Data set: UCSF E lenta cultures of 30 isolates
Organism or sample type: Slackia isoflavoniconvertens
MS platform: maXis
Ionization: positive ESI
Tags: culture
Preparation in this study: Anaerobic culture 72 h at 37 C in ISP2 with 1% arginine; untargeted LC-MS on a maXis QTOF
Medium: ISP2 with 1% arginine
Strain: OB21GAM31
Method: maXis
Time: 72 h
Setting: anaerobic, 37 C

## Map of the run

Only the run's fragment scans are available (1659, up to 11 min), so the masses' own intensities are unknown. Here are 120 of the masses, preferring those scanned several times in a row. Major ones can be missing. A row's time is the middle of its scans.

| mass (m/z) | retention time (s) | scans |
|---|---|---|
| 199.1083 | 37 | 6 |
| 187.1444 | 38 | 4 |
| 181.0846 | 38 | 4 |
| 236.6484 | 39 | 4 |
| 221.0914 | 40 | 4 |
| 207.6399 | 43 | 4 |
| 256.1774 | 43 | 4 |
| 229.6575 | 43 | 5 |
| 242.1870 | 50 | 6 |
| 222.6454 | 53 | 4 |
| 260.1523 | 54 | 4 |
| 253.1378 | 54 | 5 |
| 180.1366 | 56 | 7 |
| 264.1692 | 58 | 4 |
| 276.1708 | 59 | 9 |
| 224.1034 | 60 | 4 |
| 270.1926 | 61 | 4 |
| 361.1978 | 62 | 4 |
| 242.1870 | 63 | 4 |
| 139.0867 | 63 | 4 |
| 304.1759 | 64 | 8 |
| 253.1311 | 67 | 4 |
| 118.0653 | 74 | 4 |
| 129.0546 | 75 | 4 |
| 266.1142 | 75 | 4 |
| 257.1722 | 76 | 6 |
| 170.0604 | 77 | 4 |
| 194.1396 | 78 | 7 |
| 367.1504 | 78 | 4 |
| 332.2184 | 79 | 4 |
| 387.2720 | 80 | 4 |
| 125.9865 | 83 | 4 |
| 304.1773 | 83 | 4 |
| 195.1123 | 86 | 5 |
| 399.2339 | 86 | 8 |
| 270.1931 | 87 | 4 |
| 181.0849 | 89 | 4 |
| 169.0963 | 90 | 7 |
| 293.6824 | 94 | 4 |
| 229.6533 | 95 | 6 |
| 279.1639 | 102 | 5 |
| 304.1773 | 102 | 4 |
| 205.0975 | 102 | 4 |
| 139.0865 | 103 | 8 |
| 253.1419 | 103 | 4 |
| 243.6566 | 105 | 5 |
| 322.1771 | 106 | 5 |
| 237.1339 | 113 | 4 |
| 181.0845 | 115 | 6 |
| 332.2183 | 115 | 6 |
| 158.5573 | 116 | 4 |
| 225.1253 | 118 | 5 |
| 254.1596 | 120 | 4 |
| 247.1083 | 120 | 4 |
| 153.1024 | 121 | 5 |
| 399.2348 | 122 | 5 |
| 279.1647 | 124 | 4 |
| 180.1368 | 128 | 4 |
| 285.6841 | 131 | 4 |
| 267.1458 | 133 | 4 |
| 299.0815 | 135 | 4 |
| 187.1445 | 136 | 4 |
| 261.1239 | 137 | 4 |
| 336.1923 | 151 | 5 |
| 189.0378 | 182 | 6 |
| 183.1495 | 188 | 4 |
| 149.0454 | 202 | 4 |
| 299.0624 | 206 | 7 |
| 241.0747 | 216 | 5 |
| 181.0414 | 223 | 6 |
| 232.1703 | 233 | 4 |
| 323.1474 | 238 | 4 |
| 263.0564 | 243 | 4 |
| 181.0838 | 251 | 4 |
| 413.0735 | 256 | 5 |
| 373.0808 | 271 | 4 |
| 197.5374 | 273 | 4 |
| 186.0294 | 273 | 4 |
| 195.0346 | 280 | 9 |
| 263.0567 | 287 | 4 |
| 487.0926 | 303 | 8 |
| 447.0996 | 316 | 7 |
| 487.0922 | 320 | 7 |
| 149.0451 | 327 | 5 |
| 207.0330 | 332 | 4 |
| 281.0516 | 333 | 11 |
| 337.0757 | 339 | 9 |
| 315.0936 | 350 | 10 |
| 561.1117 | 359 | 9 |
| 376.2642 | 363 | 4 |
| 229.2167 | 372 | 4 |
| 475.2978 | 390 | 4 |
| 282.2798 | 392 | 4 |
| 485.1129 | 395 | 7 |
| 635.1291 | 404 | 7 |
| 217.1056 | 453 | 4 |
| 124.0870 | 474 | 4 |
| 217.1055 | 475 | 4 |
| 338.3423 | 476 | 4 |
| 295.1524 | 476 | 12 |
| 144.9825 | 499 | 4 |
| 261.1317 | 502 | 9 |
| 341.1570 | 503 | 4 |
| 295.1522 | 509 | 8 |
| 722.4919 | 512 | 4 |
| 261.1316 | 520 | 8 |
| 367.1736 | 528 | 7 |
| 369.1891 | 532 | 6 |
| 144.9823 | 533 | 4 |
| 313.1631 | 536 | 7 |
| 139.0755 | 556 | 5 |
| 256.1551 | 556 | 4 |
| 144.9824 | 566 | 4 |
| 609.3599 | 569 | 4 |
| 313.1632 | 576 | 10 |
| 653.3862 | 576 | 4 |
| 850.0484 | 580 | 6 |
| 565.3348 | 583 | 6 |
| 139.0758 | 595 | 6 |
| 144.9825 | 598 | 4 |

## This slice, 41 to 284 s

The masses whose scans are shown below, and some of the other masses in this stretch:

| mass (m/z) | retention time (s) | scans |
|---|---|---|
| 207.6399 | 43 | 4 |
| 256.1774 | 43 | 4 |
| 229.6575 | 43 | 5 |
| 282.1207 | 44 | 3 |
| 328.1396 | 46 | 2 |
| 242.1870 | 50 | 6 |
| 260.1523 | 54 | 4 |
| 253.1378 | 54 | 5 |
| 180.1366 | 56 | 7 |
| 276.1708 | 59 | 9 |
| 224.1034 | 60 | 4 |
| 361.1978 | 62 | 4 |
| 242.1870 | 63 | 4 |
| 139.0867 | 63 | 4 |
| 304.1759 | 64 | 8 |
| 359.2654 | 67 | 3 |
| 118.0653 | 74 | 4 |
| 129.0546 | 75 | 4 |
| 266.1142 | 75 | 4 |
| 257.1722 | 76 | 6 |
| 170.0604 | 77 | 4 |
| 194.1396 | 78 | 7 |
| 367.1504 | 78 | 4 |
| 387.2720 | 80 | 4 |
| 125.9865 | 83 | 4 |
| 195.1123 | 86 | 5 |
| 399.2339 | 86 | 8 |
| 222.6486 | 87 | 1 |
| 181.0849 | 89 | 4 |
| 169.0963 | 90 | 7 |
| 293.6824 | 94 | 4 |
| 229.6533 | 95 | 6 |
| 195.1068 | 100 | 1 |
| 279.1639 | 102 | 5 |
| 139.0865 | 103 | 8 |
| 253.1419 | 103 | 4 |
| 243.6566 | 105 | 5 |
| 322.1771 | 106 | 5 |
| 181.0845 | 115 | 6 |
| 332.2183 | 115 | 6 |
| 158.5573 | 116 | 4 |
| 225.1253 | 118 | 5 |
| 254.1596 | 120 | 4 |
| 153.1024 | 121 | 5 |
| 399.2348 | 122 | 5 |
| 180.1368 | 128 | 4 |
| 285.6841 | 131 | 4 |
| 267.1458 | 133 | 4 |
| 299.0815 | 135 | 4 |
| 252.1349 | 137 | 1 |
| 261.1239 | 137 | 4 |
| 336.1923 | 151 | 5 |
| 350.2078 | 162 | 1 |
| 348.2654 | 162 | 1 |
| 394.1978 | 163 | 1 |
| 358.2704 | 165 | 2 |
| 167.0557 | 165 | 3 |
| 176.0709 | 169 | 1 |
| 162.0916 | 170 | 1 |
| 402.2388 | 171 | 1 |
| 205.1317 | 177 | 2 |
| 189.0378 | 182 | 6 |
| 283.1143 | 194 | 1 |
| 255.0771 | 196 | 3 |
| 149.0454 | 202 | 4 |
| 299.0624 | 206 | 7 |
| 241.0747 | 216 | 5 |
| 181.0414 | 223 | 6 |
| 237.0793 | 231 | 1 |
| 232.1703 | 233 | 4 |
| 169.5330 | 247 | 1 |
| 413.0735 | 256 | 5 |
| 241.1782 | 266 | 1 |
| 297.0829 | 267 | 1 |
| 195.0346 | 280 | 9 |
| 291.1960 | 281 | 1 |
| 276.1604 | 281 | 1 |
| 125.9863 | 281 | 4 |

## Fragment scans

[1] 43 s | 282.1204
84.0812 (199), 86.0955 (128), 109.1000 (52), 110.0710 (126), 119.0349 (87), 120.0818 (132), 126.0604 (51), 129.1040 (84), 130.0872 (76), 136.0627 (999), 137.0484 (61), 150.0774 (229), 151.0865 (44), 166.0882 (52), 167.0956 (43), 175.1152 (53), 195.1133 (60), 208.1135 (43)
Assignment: Ion C11H16N5O4+, likely [M+H]+ of C11H15N5O4; structure open. (p = 0.91). Class: Purine nucleosides.
Structure candidates for C11H15N5O4 [M+H]+, most likely first: 3'-O-Methyladenosine, COC1C(CO)OC(n2cnc3c(N)ncnc32)C1O: 8% | CC1(O)C(CO)OC(n2cnc3c(N)ncnc32)C1O: 4% | none of these: 88%
Assigned peaks: 84.0812 C5H10N+ | 110.0710 C5H8N3+ | 120.0818 C8H10N+ | 130.0872 C6H12NO2+ | 136.0627 C5H6N5+ | 150.0774 C6H8N5+ | 151.0865 C8H11N2O+ | 195.1133 C10H15N2O2+ loss of CHN3O2

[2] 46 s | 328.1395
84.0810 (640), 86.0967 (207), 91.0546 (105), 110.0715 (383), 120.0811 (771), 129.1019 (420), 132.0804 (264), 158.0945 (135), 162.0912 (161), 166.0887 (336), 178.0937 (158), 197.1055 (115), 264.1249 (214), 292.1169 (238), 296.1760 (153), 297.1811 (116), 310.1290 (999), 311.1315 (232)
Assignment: Ion formula C15H22NO7+; adduct and structure open. (p = 0.98).
Assigned peaks: 84.0810 C5H10N+ | 86.0967 C5H12N+ | 91.0546 C7H7+ | 120.0811 C8H10N+ | 132.0804 C9H10N+ | 162.0912 C10H12NO+ | 197.1055 C10H15NO3+• | 264.1249 C14H18NO4+ loss of CH2O2 + H2O | 292.1169 C15H18NO5+ loss of 2 H2O | 310.1290 C15H20NO6+ loss of H2O

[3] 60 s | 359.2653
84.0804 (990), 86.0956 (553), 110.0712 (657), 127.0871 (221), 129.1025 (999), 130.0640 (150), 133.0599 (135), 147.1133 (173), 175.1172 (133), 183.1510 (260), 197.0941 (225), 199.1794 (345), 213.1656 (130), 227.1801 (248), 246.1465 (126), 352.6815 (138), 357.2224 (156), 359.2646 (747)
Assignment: Ion formula C17H35N4O4+; adduct and structure open. (p = 0.95).
Structure candidates for C17H34N4O4 [M+H]+, most likely first: Lys-Val-Leu, CC(C)CC(NC(=O)C(NC(=O)C(N)CCCCN)C(C)C)C(=O)O: 6% | Lys-Ile-Val, CCC(C)C(NC(=O)C(N)CCCCN)C(=O)NC(C(=O)O)C(C)C: 5% | Lys-Val-Ile, CCC(C)C(NC(=O)C(NC(=O)C(N)CCCCN)C(C)C)C(=O)O: 3% | none of these: 86%
Assigned peaks: 84.0804 C5H10N+ | 86.0956 C5H12N+ | 110.0712 C5H8N3+ | 127.0871 C6H11N2O+ | 129.1025 C6H13N2O+ | 147.1133 C6H15N2O2+ | 246.1465 C10H20N3O4+ | 359.2646 C17H35N4O4+ precursor

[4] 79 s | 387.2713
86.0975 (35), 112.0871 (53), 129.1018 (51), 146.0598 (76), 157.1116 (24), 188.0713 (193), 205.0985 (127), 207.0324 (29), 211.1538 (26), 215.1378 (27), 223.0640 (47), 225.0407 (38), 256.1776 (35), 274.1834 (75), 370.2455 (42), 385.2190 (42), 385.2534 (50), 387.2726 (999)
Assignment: Ion C17H35N6O4+, likely [M+H]+ of C17H34N6O4; structure open. (p = 0.92). Class: Polypeptides.
Assigned peaks: 86.0975 C5H12N+ | 112.0871 C5H10N3+ | 129.1018 C6H13N2O+ | 146.0598 C9H8NO+ | 188.0713 C11H10NO2+ | 205.0985 C11H13N2O2+ | 256.1776 C11H22N5O2+ | 370.2455 C17H32N5O4+ loss of NH3 | 387.2726 C17H35N6O4+ precursor

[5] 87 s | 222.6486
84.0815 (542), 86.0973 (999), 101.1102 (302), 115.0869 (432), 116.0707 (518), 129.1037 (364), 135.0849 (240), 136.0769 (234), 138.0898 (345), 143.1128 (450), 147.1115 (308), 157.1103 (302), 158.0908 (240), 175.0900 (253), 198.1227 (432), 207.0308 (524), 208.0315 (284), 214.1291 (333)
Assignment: Not annotated.

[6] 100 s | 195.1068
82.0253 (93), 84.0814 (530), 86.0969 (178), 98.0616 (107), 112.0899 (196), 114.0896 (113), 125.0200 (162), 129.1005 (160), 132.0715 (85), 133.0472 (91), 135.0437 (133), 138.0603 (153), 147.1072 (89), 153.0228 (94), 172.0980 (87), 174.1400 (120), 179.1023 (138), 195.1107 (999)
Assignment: No annotation.

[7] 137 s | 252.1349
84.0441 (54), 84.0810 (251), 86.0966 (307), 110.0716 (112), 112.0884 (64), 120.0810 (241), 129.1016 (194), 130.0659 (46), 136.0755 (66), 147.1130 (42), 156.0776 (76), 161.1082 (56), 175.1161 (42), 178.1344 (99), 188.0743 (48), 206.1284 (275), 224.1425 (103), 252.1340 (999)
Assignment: Ion C12H18N3O3+, likely [M+H]+ of C12H17N3O3; structure open. (p = 0.74). Class: Carboxylic acids and derivatives.
Assigned peaks: 84.0441 C4H6NO+ | 84.0810 C5H10N+ | 86.0966 C5H12N+ | 110.0716 C5H8N3+ | 120.0810 C8H10N+ | 129.1016 C6H13N2O+ | 130.0659 C9H8N+ | 136.0755 C8H10NO+ | 147.1130 C6H15N2O2+ | 156.0776 C6H10N3O2+ loss of C6H8O | 161.1082 C10H13N2+ loss of C2H5NO3 | 178.1344 C10H16N3+ loss of C2H2O3 | 206.1284 C11H16N3O+ loss of CH2O2 | 252.1340 C12H18N3O3+ precursor

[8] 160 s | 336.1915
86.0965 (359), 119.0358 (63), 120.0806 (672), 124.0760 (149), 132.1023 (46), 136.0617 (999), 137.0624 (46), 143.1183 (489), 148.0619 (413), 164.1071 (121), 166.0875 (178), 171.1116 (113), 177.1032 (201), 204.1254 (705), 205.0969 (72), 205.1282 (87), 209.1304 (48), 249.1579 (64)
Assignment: Ion C17H26N3O4+, likely [M+H]+ of C17H25N3O4; structure open. (p = 0.97).
Structure candidates for C17H25N3O4 [M+H]+, most likely first: Gly-Leu-Phe, CC(C)CC(NC(=O)CN)C(=O)NC(Cc1ccccc1)C(=O)O: 9% | Gly-Phe-Leu, CC(C)CC(NC(=O)C(Cc1ccccc1)NC(=O)CN)C(=O)O: 4% | none of these: 87%
Assigned peaks: 86.0965 C5H12N+ | 120.0806 C8H10N+ | 124.0760 C7H10NO+ | 132.1023 C6H14NO2+ | 136.0617 C4H10NO4+ | 143.1183 C7H15N2O+ | 164.1071 C10H14NO+ | 166.0875 C9H12NO2+ | 177.1032 C10H13N2O+ | 204.1254 C12H16N2O+• | 205.0969 C11H13N2O2+

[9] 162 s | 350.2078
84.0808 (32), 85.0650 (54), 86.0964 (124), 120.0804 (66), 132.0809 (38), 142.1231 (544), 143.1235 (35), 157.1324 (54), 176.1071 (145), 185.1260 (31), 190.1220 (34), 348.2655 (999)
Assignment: Ion formula C18H28N3O4+; adduct and structure open.

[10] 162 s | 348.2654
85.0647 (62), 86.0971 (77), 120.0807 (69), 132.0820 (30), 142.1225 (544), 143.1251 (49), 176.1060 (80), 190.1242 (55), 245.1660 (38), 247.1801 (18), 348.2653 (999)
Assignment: Ion C20H34N3O2+, likely [M+H]+ of C20H33N3O2; structure open. (p = 0.85).
Assigned peaks: 85.0647 C5H9O+ | 86.0971 C5H12N+ | 120.0807 C8H10N+ | 132.0820 C9H10N+ | 142.1225 C8H16NO+ | 190.1242 C12H16NO+ | 245.1660 C15H21N2O+ | 348.2653 C20H34N3O2+ precursor

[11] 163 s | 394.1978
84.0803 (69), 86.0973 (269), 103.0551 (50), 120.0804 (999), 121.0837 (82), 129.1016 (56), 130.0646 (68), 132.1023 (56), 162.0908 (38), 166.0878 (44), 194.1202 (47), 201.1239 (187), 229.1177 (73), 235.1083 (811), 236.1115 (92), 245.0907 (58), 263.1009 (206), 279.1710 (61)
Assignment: Ion C19H28N3O6+, likely [M+H]+ of C19H27N3O6; structure open. (p = 0.98). Class: Polypeptides.
Structure candidates for C19H27N3O6 [M+H]+, most likely first: Asp-Phe-Ile, CCC(C)C(NC(=O)C(Cc1ccccc1)NC(=O)C(N)CC(=O)O)C(=O)O: 7% | Asp-Phe-Leu, CC(C)CC(NC(=O)C(Cc1ccccc1)NC(=O)C(N)CC(=O)O)C(=O)O: 3% | none of these: 90%
Assigned peaks: 84.0803 C5H10N+ | 86.0973 C5H12N+ | 103.0551 C8H7+ | 120.0804 C8H10N+ | 129.1016 C6H13N2O+ | 130.0646 C9H8N+ | 132.1023 C6H14NO2+ | 201.1239 C9H17N2O3+ | 229.1177 C10H17N2O4+ | 235.1083 C12H15N2O3+ | 279.1710 C15H23N2O3+

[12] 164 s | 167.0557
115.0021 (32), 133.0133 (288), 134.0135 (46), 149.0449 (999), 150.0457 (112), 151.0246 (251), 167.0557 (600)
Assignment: Best ion formula, uncertain: C6H15OS2+. Another ion of the same compound would help confirm this. (p = 0.87).
Assigned peaks: 133.0133 C5H9S2+ | 149.0449 C6H13S2+ loss of H2O | 151.0246 C5H11OS2+ loss of CH4 | 167.0557 C6H15OS2+ precursor

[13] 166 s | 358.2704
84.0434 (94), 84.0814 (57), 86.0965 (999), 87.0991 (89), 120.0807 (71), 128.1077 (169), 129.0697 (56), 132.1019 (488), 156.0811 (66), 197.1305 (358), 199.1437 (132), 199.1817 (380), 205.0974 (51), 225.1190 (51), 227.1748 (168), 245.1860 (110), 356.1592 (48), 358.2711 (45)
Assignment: Ion C18H36N3O4+, likely [M+H]+ of C18H35N3O4; structure open. (p = 0.97).
Structure candidates for C18H35N3O4 [M+H]+, most likely first: Leu-leu-leu, CC(C)CC(N)C(=O)NC(CC(C)C)C(=O)NC(CC(C)C)C(=O)O: 6% | Ile-Ile-Ile, CCC(C)C(N)C(=O)NC(C(=O)NC(C(=O)O)C(C)CC)C(C)CC: 5% | none of these: 89%
Assigned peaks: 84.0814 C5H10N+ | 86.0965 C5H12N+ | 120.0807 C8H10N+ | 128.1077 C7H14NO+ | 129.0697 C10H9+ | 132.1019 C6H14NO2+ | 156.0811 C11H10N+ | 199.1437 C10H19N2O2+ | 199.1817 C11H23N2O+ | 227.1748 C12H23N2O2+ | 245.1860 C12H25N2O3+ | 358.2711 C18H36N3O4+ precursor

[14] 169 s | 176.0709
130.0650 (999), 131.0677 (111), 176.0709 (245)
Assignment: Ion C10H10NO2+, likely [M+H]+ of C10H9NO2; structure open. (p = 0.98).
Structure candidates for C10H9NO2 [M+H]+, most likely first: Indole-3-acetic acid, O=C(O)Cc1c[nH]c2ccccc12: 37% | none of these: 63%
Assigned peaks: 130.0650 C9H8N+ loss of CH2O2 | 176.0709 C10H10NO2+ precursor

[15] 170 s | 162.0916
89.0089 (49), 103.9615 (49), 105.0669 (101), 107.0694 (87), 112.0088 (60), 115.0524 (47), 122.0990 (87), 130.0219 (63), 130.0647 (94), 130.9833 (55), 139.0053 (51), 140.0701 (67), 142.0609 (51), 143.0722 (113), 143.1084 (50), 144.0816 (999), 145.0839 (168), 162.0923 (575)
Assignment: Ion formula C10H12NO+; adduct and structure open. (p = 1.00). Class: Indoles and derivatives. Possibly formed in the source.
Assigned peaks: 130.0647 C9H8N+ loss of CH4O | 143.0722 C10H9N+• | 144.0816 C10H10N+ loss of H2O | 162.0923 C10H12NO+ precursor

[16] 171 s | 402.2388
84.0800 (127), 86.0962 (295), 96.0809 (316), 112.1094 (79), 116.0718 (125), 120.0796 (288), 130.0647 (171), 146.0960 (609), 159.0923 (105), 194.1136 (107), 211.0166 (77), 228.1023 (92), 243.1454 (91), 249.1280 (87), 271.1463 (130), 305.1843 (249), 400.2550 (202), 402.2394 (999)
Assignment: By mass alone: 146.0960 C10H12N+, 130.0647 C9H8N+, 116.0718 C5H10NO2+, 96.0809 C6H10N+, 86.0962 C5H12N+, 84.0800 C5H10N+.

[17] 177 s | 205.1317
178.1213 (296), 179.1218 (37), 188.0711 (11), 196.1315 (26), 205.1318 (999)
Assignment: Ion formula C10H18N2NaO+; adduct and structure open. (p = 0.94).
Assigned peaks: 178.1213 C9H17NNaO+ loss of HCN | 205.1318 C10H18N2NaO+ precursor

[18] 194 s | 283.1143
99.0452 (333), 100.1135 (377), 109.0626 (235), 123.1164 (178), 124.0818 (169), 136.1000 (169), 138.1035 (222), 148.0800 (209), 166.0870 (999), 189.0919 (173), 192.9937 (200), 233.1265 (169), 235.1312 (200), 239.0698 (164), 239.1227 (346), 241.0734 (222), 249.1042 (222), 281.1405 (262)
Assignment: By mass alone: 123.1164 C9H15+.

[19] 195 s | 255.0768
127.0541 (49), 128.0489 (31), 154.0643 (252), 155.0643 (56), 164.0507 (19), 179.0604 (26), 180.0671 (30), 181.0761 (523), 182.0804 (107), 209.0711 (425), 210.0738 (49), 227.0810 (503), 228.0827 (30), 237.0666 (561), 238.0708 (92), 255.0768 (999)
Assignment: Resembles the [M+H]+ spectrum of 3-(9H-pyrido(3,4-b)indol-1-yl)propanoic acid (O=C(O)CCc1nccc2c1[nH]c1ccccc12, m/z 241.0972); the precursor differs by +O -H2. (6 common, 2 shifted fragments) So [M+H]+ of C14H10N2O3. The link is tentative.
Assigned peaks: 181.0761 C12H9N2+ loss of C2H2O3 | 209.0711 C13H9N2O+ loss of CH2O2 | 237.0666 C14H9N2O2+ loss of H2O | 255.0768 C14H11N2O3+ precursor

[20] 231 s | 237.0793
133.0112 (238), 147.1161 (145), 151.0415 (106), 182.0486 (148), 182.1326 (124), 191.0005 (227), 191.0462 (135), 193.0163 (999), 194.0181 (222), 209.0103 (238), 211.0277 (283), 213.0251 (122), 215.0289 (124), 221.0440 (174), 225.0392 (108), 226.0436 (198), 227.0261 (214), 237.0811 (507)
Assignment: Not annotated.

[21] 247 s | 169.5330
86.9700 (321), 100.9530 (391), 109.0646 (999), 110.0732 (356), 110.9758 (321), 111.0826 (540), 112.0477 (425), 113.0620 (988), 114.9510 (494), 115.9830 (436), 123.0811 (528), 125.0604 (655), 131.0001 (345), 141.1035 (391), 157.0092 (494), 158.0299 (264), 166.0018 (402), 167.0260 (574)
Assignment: No confident match or formula.

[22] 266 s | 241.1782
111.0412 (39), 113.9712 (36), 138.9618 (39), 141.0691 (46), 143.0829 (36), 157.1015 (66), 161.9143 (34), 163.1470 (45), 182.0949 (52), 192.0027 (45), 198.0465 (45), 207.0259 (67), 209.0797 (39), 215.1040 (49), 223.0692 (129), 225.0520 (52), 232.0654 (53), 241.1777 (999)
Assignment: Best ion formula, uncertain: C12H26NaO3+. This scan alone may not settle the call.

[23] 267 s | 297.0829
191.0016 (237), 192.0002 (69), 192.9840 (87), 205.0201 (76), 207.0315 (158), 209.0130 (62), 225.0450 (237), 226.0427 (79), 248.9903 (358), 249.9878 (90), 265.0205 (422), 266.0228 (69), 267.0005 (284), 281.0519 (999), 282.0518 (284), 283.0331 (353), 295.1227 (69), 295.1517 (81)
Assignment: Reads as siloxane background ion. This scan alone may not settle the call. (p = 0.93)

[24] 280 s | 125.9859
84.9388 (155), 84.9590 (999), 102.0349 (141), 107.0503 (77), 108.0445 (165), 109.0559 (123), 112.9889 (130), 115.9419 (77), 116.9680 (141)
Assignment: Reads as inorganic or metal-containing ion. This scan alone may not settle the call. (p = 0.65)

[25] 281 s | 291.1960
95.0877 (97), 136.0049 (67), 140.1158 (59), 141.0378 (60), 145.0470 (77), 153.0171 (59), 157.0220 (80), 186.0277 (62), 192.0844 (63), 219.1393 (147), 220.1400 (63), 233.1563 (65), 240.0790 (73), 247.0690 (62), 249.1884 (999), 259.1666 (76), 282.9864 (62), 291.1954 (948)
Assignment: Best ion formula, uncertain: C18H27O3+.

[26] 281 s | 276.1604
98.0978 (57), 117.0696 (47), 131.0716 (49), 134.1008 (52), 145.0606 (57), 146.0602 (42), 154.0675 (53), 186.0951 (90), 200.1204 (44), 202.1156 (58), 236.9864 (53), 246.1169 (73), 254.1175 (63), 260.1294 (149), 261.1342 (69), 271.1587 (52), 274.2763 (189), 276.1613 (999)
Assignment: Best ion formula, uncertain: C16H22NO3+.

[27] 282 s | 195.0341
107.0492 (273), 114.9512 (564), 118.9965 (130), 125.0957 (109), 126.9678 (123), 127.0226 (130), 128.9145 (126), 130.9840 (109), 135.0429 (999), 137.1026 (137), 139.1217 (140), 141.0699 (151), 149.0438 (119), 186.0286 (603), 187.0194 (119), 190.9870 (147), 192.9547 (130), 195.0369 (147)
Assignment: Unknown.

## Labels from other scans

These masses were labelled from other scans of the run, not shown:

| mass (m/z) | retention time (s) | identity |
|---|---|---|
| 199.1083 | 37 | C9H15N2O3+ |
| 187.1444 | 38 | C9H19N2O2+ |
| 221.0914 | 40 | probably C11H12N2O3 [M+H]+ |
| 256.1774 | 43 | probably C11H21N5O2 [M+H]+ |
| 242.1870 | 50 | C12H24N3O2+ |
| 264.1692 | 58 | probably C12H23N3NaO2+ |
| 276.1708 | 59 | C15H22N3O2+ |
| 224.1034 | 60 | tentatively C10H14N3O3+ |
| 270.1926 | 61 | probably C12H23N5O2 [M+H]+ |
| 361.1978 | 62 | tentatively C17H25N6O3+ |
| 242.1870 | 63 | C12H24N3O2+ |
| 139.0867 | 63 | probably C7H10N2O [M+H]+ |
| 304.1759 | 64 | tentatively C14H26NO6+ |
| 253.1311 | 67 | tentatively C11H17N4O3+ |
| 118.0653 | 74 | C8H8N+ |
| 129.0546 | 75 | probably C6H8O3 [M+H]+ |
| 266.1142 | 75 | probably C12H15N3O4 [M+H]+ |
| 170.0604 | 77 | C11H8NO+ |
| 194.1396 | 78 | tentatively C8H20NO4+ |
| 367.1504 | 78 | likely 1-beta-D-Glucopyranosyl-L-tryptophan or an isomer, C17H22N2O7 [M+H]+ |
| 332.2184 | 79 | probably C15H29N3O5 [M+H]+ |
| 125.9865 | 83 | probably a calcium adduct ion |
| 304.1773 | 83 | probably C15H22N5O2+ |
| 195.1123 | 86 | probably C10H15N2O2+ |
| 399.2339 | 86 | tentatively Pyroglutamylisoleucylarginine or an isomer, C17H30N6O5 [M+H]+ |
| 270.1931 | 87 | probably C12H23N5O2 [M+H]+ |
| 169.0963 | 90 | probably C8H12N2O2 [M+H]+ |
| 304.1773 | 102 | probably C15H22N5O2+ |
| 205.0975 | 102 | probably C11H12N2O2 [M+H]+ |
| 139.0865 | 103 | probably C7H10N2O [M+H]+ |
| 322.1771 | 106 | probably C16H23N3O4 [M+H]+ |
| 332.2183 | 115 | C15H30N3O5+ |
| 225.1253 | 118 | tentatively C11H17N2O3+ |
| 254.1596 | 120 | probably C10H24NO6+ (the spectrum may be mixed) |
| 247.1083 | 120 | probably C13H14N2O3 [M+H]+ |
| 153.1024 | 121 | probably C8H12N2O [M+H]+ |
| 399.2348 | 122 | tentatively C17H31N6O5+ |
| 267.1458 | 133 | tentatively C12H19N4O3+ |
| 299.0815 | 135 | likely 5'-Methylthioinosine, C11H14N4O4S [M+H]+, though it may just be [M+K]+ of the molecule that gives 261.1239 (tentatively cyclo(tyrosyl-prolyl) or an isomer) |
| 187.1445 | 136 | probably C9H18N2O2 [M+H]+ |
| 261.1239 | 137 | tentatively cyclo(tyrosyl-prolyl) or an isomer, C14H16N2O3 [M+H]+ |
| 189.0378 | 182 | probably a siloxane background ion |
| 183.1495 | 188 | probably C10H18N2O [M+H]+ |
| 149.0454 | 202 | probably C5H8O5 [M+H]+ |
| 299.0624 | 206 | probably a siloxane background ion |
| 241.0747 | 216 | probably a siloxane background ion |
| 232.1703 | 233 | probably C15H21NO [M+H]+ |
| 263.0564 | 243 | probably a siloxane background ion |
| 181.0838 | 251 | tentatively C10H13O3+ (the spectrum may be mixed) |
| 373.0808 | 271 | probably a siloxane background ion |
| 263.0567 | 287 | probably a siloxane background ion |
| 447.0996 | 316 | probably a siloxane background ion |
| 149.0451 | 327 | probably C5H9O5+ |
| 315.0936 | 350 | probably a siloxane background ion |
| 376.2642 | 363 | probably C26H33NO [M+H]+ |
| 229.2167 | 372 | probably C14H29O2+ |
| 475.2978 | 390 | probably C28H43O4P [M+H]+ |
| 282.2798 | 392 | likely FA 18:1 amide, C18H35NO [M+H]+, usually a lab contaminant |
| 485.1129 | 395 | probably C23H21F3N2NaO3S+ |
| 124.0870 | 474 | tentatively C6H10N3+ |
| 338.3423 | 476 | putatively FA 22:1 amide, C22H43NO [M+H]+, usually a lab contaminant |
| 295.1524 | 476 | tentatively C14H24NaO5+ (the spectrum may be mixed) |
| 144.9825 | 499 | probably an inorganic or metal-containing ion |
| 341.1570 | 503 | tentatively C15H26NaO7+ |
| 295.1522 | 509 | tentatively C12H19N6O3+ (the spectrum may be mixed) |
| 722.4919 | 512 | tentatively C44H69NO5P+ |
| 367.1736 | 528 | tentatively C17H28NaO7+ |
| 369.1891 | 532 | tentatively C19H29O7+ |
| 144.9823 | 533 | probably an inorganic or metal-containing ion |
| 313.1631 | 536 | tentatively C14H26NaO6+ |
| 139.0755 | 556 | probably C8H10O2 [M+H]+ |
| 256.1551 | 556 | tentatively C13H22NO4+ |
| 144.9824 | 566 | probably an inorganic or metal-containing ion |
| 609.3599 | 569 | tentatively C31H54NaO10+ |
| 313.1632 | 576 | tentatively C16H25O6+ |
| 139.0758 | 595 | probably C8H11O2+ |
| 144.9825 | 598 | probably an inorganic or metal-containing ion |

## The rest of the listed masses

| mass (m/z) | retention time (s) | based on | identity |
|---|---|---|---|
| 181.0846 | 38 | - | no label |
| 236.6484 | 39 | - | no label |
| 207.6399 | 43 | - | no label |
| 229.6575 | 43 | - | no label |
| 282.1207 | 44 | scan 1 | probably C11H15N5O4 [M+H]+ |
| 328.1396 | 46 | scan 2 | C15H22NO7+ |
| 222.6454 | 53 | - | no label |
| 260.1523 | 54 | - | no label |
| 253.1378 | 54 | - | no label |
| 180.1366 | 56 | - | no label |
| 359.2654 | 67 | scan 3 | C17H35N4O4+ |
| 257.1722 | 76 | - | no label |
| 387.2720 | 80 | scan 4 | probably C17H34N6O4 [M+H]+ |
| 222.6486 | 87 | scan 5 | no label |
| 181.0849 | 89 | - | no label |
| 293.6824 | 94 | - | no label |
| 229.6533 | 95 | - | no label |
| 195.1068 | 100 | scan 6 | no label |
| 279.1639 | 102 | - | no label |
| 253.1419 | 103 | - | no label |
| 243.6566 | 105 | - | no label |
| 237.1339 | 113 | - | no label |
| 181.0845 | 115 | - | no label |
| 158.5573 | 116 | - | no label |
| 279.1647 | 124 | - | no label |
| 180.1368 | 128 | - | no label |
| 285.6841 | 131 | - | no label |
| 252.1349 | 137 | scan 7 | probably C12H17N3O3 [M+H]+ |
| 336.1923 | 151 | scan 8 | probably C17H25N3O4 [M+H]+ |
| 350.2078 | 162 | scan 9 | probably C18H28N3O4+ |
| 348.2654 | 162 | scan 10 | probably C20H33N3O2 [M+H]+ |
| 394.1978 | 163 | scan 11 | probably C19H27N3O6 [M+H]+ |
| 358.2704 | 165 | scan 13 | probably C18H35N3O4 [M+H]+ |
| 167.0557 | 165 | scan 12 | tentatively C6H15OS2+ |
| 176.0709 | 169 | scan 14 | probably C10H9NO2 [M+H]+ |
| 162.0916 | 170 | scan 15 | C10H12NO+ |
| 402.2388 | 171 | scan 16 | no label |
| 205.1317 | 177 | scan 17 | C10H18N2NaO+ |
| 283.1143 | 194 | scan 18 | no label |
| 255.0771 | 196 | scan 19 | probably C14H10N2O3 [M+H]+ |
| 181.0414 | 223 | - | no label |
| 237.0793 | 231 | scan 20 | no label |
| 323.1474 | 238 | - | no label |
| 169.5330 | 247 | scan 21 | no label |
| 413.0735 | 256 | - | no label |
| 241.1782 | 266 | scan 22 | tentatively C12H26NaO3+ |
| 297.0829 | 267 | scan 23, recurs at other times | probably a siloxane background ion (perhaps background, or a peak's tail) |
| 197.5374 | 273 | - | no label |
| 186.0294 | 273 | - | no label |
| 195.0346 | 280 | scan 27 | no label |
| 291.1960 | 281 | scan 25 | tentatively C18H27O3+ |
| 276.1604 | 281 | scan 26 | tentatively C16H22NO3+ |
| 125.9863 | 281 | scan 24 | probably an inorganic or metal-containing ion |
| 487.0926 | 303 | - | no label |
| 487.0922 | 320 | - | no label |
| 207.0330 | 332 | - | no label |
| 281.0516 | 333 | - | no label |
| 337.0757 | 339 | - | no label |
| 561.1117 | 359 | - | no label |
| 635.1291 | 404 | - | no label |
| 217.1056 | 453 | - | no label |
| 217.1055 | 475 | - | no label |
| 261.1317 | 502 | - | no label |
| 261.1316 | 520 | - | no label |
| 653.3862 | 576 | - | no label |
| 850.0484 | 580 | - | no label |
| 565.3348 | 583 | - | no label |